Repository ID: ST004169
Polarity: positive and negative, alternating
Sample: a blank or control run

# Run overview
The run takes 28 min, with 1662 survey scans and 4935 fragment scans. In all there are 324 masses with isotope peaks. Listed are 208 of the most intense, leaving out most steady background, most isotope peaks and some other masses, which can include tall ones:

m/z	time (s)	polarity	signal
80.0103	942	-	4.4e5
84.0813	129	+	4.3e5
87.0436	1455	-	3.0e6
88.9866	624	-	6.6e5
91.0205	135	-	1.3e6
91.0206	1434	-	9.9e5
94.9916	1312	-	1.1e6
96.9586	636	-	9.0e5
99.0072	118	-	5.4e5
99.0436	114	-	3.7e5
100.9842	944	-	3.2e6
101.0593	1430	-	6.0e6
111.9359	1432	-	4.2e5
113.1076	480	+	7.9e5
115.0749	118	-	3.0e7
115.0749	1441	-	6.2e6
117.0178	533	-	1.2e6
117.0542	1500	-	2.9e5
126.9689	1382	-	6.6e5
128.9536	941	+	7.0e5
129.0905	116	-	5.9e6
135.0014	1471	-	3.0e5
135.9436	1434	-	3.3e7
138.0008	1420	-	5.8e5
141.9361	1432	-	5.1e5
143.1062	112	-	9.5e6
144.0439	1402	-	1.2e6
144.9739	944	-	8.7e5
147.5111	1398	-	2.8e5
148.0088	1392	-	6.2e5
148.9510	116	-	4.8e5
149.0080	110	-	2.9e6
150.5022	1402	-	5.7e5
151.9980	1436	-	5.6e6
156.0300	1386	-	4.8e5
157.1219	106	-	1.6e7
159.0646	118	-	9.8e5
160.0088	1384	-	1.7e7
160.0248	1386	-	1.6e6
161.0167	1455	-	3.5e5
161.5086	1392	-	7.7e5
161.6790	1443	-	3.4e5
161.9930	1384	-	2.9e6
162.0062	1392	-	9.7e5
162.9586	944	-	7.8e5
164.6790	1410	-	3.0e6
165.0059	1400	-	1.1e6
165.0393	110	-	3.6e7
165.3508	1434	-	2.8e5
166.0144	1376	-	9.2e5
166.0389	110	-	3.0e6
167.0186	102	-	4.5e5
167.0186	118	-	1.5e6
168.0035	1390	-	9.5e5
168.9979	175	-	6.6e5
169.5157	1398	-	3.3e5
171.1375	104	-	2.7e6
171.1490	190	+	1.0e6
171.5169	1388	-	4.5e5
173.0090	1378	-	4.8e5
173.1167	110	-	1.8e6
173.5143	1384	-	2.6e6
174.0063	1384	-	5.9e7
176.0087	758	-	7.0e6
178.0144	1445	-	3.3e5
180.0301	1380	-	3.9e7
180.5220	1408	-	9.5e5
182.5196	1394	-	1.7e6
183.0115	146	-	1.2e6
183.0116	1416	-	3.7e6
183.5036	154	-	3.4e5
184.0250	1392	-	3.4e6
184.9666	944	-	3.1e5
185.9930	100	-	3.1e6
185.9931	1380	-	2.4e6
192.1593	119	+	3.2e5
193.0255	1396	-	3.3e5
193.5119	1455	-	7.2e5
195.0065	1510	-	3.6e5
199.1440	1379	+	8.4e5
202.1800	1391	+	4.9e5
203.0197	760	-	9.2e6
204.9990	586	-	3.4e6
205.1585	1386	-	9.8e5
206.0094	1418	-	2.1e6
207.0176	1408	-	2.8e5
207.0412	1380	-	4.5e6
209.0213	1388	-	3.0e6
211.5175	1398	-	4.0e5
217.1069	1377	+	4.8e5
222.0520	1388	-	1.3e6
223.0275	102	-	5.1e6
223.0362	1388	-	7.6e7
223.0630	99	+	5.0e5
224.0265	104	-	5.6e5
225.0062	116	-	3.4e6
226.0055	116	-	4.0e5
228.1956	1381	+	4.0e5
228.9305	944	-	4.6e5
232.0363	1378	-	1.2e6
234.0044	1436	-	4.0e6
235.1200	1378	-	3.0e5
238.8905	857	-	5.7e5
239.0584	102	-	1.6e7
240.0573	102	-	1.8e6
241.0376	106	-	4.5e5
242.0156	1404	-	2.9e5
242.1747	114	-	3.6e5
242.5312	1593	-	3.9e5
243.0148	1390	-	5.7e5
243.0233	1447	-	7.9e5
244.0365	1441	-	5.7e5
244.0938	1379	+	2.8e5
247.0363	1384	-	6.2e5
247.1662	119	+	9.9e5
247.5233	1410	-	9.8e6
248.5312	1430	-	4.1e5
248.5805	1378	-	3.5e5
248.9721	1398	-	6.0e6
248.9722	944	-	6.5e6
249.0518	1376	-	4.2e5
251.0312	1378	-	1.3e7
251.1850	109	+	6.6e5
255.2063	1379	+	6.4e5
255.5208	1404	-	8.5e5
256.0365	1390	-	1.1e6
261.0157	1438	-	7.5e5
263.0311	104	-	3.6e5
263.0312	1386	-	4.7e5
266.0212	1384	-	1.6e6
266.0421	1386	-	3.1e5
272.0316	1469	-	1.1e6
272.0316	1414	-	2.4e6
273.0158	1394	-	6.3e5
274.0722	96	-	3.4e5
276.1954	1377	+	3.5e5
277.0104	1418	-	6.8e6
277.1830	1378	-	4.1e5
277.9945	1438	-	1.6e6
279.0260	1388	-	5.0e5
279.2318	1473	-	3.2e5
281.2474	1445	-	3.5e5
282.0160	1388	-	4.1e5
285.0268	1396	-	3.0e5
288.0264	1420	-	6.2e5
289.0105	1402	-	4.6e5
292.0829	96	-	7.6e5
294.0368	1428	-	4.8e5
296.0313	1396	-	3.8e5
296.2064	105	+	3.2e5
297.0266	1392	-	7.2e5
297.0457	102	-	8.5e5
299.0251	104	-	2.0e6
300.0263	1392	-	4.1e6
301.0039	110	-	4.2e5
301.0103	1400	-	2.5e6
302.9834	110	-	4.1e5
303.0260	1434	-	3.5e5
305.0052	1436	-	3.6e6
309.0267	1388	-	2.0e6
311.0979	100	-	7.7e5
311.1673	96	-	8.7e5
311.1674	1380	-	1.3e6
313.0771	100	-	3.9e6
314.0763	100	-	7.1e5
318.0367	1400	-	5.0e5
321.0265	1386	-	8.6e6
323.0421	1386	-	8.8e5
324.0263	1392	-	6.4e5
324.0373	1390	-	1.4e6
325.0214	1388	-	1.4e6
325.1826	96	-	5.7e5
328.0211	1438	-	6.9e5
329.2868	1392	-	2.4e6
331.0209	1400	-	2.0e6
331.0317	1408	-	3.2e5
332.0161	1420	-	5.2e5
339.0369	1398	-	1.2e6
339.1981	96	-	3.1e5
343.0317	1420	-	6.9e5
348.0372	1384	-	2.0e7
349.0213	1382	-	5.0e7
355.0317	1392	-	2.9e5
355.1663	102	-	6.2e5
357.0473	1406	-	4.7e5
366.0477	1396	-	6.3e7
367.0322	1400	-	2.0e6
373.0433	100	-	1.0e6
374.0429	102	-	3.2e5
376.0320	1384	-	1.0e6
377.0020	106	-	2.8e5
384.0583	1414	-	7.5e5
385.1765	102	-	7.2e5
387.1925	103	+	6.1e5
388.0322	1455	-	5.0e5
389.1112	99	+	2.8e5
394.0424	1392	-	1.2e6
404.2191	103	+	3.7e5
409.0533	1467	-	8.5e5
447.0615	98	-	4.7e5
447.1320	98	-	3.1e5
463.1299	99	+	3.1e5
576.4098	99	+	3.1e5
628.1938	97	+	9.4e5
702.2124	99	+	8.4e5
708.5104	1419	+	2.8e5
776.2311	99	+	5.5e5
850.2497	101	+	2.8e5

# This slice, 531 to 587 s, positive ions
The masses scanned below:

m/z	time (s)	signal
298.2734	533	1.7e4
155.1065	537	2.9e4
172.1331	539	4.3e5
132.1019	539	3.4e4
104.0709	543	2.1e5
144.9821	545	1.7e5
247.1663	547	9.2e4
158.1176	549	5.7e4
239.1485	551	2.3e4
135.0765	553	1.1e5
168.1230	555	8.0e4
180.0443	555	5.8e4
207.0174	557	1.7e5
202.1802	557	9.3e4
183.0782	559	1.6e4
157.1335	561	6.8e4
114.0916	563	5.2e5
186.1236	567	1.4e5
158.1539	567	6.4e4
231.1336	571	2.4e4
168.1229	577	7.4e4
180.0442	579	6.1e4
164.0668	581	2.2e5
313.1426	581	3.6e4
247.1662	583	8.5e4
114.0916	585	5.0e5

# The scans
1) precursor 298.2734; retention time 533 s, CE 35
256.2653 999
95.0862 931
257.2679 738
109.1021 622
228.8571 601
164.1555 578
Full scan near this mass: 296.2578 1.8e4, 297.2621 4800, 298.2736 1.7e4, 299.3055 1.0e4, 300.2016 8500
The ion is C18H36NO2+. Confidence 0.99.
Fragment ions:
95.0862 C7H11+
109.1021 C8H13+
256.2653 C16H34NO+ loss of C2H2O

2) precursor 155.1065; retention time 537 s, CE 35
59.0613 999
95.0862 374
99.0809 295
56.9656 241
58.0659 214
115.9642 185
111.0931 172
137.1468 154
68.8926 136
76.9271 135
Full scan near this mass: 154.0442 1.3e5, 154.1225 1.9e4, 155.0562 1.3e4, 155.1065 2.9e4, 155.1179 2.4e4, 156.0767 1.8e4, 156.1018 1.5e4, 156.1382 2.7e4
The ion is C9H15O2+. This ion alone may not settle the call. Much of the strong signal is not assigned to this ion. The spectrum may be mixed.

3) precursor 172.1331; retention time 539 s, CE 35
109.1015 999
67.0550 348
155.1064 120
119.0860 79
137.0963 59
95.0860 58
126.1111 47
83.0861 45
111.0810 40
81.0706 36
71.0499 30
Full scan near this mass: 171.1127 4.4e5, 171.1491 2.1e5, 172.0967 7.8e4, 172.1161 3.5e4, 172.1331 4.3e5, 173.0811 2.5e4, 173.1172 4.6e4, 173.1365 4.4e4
The ion is C9H18NO2+. Confidence 1.00.
Fragment ions:
67.0550 C5H7+
83.0861 C6H11+ loss of C3H7NO2
95.0860 C7H11+ loss of C2H7NO2
109.1015 C8H13+ loss of CH5NO2
119.0860 C9H11+ loss of 2 H2O + NH3
137.0963 C9H13O+ loss of H2O + NH3
155.1064 C9H15O2+ loss of NH3

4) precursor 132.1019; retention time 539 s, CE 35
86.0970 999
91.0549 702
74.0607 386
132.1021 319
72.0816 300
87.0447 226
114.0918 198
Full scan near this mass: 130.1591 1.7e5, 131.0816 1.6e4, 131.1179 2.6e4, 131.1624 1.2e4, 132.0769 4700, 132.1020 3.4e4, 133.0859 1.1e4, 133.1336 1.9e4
C6H14NO2+; most likely C6H13NO2 as [M+H]+. No structure assigned. Confidence 0.86.
Fragment ions:
72.0816 C4H10N+ loss of C2H4O2
74.0607 C3H8NO+ loss of C3H6O
86.0970 C5H12N+ loss of CH2O2
87.0447 C4H7O2+ loss of C2H7N
114.0918 C6H12NO+ loss of H2O
132.1021 C6H14NO2+ precursor

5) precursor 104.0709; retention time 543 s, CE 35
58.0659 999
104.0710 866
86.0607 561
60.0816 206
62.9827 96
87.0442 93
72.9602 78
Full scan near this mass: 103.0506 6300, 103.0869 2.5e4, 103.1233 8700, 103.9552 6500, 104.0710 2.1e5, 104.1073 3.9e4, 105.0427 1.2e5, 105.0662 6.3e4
C4H10NO2+; most likely C4H9NO2 as [M+H]+. No structure assigned. Confidence 0.86.
Fragment ions:
58.0659 C3H8N+ loss of CH2O2
60.0816 C3H10N+ loss of CO2
86.0607 C4H8NO+ loss of H2O
87.0442 C4H7O2+ loss of NH3
104.0710 C4H10NO2+ precursor

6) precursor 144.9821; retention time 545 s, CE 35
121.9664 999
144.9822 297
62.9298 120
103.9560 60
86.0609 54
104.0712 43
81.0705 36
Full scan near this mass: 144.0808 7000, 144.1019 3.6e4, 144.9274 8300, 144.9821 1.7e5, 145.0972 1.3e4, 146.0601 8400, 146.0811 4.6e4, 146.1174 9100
Likely inorganic or metal-containing ion. A better scan would help confirm this. Confidence 0.75.

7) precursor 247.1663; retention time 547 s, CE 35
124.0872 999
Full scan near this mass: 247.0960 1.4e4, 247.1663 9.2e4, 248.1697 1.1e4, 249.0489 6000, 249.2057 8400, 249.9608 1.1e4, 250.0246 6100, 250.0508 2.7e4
Best ion formula, uncertain: C12H19N6+. A better scan would help confirm this. Confidence 0.73.
Fragment ions:
124.0872 C6H10N3+

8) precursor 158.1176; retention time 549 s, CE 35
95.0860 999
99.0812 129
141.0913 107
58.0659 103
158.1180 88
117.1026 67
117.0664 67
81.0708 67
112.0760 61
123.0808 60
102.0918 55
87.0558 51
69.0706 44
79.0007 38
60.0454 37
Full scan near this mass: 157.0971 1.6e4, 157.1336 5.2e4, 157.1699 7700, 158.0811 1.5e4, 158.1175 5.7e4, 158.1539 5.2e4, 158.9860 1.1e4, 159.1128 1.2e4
The ion is C8H16NO2+. Confidence 1.00.
Fragment ions:
69.0706 C5H9+ loss of C3H7NO2
81.0708 C6H9+ loss of C2H7NO2
95.0860 C7H11+ loss of CH5NO2
99.0812 C6H11O+ loss of C2H5NO
123.0808 C8H11O+ loss of H2O + NH3
141.0913 C8H13O2+ loss of NH3
158.1180 C8H16NO2+ precursor
Structure candidates for C8H15NO2 [M+H]+, most likely first:
0.25 tranexamic acid, NCC1CCC(C(=O)O)CC1
0.75 not listed

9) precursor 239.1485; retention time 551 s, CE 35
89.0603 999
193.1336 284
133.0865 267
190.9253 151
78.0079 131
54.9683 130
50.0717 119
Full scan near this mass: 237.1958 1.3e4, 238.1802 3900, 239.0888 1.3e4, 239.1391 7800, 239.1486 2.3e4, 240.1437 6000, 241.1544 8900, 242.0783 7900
Likely pentaethylene glycol, OCCOCCOCCOCCOCCO (C10H22O6, [M+H]+). Confidence 0.71.
Fragment ions:
89.0603 C4H9O2+ from *CCOCCO
133.0865 C6H13O3+ from *CCOCCOCCO
Structure candidates for C10H22O6 [M+H]+, most likely first:
0.71 pentaethylene glycol, OCCOCCOCCOCCOCCO
0.29 not listed

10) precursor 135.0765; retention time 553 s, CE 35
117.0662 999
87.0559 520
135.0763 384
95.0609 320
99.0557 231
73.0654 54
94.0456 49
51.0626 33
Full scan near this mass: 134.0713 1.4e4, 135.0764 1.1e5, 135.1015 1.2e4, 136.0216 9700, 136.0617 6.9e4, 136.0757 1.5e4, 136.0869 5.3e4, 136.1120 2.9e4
C4H11N2O3+; most likely C4H10N2O3 as [M+H]+. No structure assigned. Confidence 0.71.
Fragment ions:
87.0559 C3H7N2O+ loss of CH4O2
99.0557 C4H7N2O+ loss of 2 H2O
117.0662 C4H9N2O2+ loss of H2O
135.0763 C4H11N2O3+ precursor

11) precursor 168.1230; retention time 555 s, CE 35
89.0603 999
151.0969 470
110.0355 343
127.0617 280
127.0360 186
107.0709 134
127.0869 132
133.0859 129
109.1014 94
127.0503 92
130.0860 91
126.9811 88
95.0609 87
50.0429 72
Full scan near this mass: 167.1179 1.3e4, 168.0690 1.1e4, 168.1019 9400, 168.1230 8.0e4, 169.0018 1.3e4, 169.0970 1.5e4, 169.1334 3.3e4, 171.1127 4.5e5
Tentatively Triethylene glycol, OCCOCCOCCO or a related isomer (C6H14O4, [M+NH4]+). Confidence 0.52. Likely class: Organooxygen compounds.
Fragment ions:
89.0603 C4H9O2+
107.0709 C4H11O3+ loss of C2H7NO
133.0859 C6H13O3+ loss of H2O + NH3
151.0969 C6H15O4+ loss of NH3
Structure candidates for C6H14O4 [M+NH4]+, most likely first:
0.49 Triethylene glycol, OCCOCCOCCO
0.51 not listed

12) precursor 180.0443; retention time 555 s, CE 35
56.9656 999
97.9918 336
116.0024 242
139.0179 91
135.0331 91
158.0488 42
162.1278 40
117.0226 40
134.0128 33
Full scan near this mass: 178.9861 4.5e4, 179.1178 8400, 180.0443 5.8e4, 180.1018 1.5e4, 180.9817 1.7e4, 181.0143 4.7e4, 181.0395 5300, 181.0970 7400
Reads as calcium adduct ion (CaC6H10N3O+). Confidence 0.90.

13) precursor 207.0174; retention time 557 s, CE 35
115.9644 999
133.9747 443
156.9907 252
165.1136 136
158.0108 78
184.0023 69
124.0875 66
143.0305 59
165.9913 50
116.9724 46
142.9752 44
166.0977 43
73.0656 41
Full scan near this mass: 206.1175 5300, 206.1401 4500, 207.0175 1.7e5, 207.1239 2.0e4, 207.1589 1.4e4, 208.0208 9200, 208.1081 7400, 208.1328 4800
Likely inorganic or metal-containing ion. Confidence 0.80.

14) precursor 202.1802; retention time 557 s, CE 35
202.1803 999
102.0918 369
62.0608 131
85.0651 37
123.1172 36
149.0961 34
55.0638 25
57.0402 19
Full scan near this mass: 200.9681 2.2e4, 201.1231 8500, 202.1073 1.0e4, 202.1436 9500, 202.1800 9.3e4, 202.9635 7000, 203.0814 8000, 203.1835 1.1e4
Tentatively 4-Hydroxy-1-(2-hydroxyethyl)-2,2,6,6-tetramethylpiperidine, CC1(C)CC(O)CC(C)(C)N1CCO or a related isomer (C11H23NO2, [M+H]+). Confidence 0.52. Likely class: Piperidines.
Fragment ions:
62.0608 C2H8NO+
85.0651 C5H9O+
102.0918 C5H12NO+
123.1172 C9H15+
202.1803 C11H24NO2+ precursor
Structure candidates for C11H23NO2 [M+H]+, most likely first:
0.39 4-Hydroxy-1-(2-hydroxyethyl)-2,2,6,6-tetramethylpiperidine, CC1(C)CC(O)CC(C)(C)N1CCO
0.04 1-(2-hydroxyethyl)-2,2,5,6-tetramethylpiperidin-4-ol, CC1C(O)CC(C)(C)N(CCO)C1C
0.04 1-(2-hydroxyethyl)-2,2,5,5-tetramethylpiperidin-4-ol, CC1(C)CN(CCO)C(C)(C)CC1O
0.53 not listed

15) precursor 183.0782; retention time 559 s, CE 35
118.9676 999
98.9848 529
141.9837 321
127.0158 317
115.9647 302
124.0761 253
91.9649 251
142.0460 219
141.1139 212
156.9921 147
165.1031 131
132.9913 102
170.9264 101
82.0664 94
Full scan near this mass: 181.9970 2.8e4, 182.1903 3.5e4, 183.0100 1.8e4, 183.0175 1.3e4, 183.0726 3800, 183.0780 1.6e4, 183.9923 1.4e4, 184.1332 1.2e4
The ion is C6H16O4P+. Much of the strong signal is not assigned to this ion. The spectrum may be mixed.

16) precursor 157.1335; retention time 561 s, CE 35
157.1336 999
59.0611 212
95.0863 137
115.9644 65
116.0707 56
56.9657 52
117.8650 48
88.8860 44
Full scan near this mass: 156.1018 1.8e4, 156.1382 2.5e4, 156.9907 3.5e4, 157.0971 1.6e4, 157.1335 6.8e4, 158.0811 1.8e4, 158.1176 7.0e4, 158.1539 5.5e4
Best ion formula, uncertain: C8H17N2O+. The call may need more than this one scan. Confidence 0.66. The spectrum may be mixed.
Fragment ions:
59.0611 C2H7N2+ loss of C6H10O
95.0863 C7H11+ loss of CH6N2O
157.1336 C8H17N2O+ precursor

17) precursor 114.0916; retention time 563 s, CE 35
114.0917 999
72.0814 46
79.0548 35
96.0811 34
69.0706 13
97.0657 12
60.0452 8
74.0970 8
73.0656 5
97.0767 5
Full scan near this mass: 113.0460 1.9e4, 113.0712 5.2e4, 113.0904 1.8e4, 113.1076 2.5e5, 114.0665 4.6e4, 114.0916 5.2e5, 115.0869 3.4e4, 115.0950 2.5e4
Tentatively Caprolactam, OC1=NCCCCC1 (C6H11NO, [M+H]+). Confidence 0.69.
Fragment ions:
60.0452 C2H6NO+ loss of C4H6
69.0706 C5H9+ loss of CH3NO
72.0814 C4H10N+ loss of C2H2O
73.0656 C4H9O+ loss of C2H3N
79.0548 C6H7+ loss of H2O + NH3
96.0811 C6H10N+ loss of H2O
97.0657 C6H9O+ loss of NH3
114.0917 C6H12NO+ precursor
Structure candidates for C6H11NO [M+H]+, most likely first:
0.69 Caprolactam, OC1=NCCCCC1
0.31 not listed

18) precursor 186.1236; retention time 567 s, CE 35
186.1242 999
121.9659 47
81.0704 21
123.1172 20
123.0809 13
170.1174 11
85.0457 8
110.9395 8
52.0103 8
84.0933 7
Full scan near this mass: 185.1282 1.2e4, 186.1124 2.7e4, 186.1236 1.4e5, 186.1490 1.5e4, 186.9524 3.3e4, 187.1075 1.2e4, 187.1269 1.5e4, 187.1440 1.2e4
Best ion formula, uncertain: C8H16N3O2+. This ion alone may not settle the call.

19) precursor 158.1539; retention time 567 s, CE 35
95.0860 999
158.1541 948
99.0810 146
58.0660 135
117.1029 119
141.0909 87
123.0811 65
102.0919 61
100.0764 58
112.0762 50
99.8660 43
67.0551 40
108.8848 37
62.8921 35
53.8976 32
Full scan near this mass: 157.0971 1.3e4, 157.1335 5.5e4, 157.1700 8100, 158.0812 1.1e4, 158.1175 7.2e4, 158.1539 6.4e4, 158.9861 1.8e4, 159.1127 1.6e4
C9H20NO+; most likely C9H19NO as [M+H]+. No structure assigned. Confidence 0.71. The spectrum may be mixed.
Fragment ions:
58.0660 C3H8N+
95.0860 C7H11+
99.0810 C6H11O+ loss of C3H9N
100.0764 C5H10NO+ loss of C4H10
102.0919 C5H12NO+ loss of C4H8
158.1541 C9H20NO+ precursor

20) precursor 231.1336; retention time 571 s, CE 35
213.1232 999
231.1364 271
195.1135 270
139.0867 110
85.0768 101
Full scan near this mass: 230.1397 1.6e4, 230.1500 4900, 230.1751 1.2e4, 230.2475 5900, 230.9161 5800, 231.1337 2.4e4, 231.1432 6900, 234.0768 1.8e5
Best ion formula, uncertain: C10H19N2O4+. Confidence 0.57.
Fragment ions:
85.0768 C4H9N2+
139.0867 C7H11N2O+ loss of C3H8O3
195.1135 C10H15N2O2+ loss of 2 H2O
213.1232 C10H17N2O3+ loss of H2O
231.1364 C10H19N2O4+ precursor

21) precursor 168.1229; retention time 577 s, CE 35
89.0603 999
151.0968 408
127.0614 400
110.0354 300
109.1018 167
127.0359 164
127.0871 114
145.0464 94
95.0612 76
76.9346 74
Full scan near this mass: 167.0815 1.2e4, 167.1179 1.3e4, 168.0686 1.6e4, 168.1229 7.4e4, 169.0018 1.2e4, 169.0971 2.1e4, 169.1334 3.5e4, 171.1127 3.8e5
C6H18NO4+; most likely C6H14O4 as [M+NH4]+. No structure assigned. Confidence 0.95. Likely class: Organooxygen compounds.
Fragment ions:
89.0603 C4H9O2+
151.0968 C6H15O4+ loss of NH3
Structure candidates for C6H14O4 [M+NH4]+, most likely first:
0.50 Triethylene glycol, OCCOCCOCCO
0.50 not listed

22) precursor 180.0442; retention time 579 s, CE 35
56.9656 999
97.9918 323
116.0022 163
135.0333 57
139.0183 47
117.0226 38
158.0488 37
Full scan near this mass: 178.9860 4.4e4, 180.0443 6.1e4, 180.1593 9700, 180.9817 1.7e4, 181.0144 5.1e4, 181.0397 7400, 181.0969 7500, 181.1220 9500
Reads as calcium adduct ion (CaC6H10N3O+). Confidence 0.90.

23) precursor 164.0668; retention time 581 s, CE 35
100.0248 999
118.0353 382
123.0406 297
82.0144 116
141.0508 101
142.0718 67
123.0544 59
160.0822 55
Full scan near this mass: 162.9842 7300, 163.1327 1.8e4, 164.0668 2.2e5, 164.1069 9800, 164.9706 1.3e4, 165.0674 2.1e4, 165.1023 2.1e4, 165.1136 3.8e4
Reads as magnesium adduct ion (MgC6H10N3O+). Confidence 0.56.

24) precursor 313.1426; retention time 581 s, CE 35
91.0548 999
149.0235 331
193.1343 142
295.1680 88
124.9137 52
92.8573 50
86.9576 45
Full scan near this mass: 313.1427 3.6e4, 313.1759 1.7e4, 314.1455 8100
Likely Benzyl butyl phthalate, CCCCOC(=O)c1ccccc1C(=O)OCc1ccccc1 or a close isomer (C19H20O4, [M+H]+). Confidence 0.85. Likely class: Benzene and substituted derivatives.
Fragment ions:
91.0548 C7H7+
149.0235 C8H5O3+

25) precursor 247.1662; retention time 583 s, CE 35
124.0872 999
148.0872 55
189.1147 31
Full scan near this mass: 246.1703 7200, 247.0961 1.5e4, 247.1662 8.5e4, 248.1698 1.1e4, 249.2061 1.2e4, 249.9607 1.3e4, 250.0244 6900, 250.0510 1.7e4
The ion is C12H19N6+. A better scan would help confirm this. Confidence 0.96.
Fragment ions:
124.0872 C6H10N3+
148.0872 C8H10N3+ loss of C4H9N3

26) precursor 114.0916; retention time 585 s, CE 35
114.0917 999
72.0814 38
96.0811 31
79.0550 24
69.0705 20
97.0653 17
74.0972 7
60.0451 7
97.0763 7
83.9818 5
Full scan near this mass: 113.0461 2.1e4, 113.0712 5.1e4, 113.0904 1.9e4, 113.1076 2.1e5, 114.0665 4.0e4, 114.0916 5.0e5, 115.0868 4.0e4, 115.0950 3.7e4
Tentatively Caprolactam, OC1=NCCCCC1 (C6H11NO, [M+H]+). Confidence 0.69.
Fragment ions:
60.0451 C2H6NO+ loss of C4H6
69.0705 C5H9+ loss of CH3NO
72.0814 C4H10N+ loss of C2H2O
79.0550 C6H7+ loss of H2O + NH3
96.0811 C6H10N+ loss of H2O
97.0653 C6H9O+ loss of NH3
114.0917 C6H12NO+ precursor
Structure candidates for C6H11NO [M+H]+, most likely first:
0.69 Caprolactam, OC1=NCCCCC1
0.31 not listed

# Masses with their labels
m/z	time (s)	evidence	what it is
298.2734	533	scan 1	C18H36NO2+
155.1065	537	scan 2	probably C9H15O2+ (the spectrum may be mixed)
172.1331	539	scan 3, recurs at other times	C9H18NO2+ (perhaps background, or a peak's tail)
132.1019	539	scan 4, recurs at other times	probably C6H13NO2 [M+H]+ (perhaps background, or a peak's tail)
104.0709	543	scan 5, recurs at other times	probably C4H9NO2 [M+H]+ (perhaps background, or a peak's tail)
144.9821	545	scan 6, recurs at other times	probably an inorganic or metal-containing ion (perhaps background, or a peak's tail)
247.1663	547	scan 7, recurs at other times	tentatively C12H19N6+ (perhaps background, or a peak's tail)
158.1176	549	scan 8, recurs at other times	C8H16NO2+ (perhaps background, or a peak's tail)
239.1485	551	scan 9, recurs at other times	likely pentaethylene glycol, C10H22O6 [M+H]+, usually a lab contaminant (perhaps background, or a peak's tail)
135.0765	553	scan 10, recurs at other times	probably C4H10N2O3 [M+H]+ (perhaps background, or a peak's tail)
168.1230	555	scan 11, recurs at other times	tentatively Triethylene glycol or an isomer, C6H14O4 [M+NH4]+, usually a lab contaminant (perhaps background, or a peak's tail)
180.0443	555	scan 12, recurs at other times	probably a calcium adduct ion (perhaps background, or a peak's tail)
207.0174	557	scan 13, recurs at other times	probably an inorganic or metal-containing ion (perhaps background, or a peak's tail)
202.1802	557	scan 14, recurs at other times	tentatively 4-Hydroxy-1-(2-hydroxyethyl)-2,2,6,6-tetramethylpiperidine or an isomer, C11H23NO2 [M+H]+, usually a lab contaminant (perhaps background, or a peak's tail)
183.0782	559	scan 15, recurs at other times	probably C6H16O4P+ (the spectrum may be mixed) (perhaps background, or a peak's tail)
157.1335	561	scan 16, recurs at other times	tentatively C8H17N2O+ (the spectrum may be mixed) (perhaps background, or a peak's tail)
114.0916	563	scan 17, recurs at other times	tentatively Caprolactam, C6H11NO [M+H]+, usually a lab contaminant (perhaps background, or a peak's tail)
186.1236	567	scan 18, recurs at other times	tentatively C8H16N3O2+ (perhaps background, or a peak's tail)
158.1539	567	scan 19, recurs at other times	probably C9H19NO [M+H]+ (the spectrum may be mixed) (perhaps background, or a peak's tail)
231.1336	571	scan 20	tentatively C10H19N2O4+
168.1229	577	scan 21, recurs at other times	probably C6H14O4 [M+NH4]+ (perhaps background, or a peak's tail)
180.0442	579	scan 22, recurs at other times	probably a calcium adduct ion (perhaps background, or a peak's tail)
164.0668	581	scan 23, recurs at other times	probably a magnesium adduct ion (perhaps background, or a peak's tail)
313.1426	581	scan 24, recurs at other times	likely Benzyl butyl phthalate or an isomer, C19H20O4 [M+H]+, usually a lab contaminant (perhaps background, or a peak's tail)
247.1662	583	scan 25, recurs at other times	probably C12H19N6+ (perhaps background, or a peak's tail)
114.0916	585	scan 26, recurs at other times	tentatively Caprolactam, C6H11NO [M+H]+, usually a lab contaminant (perhaps background, or a peak's tail)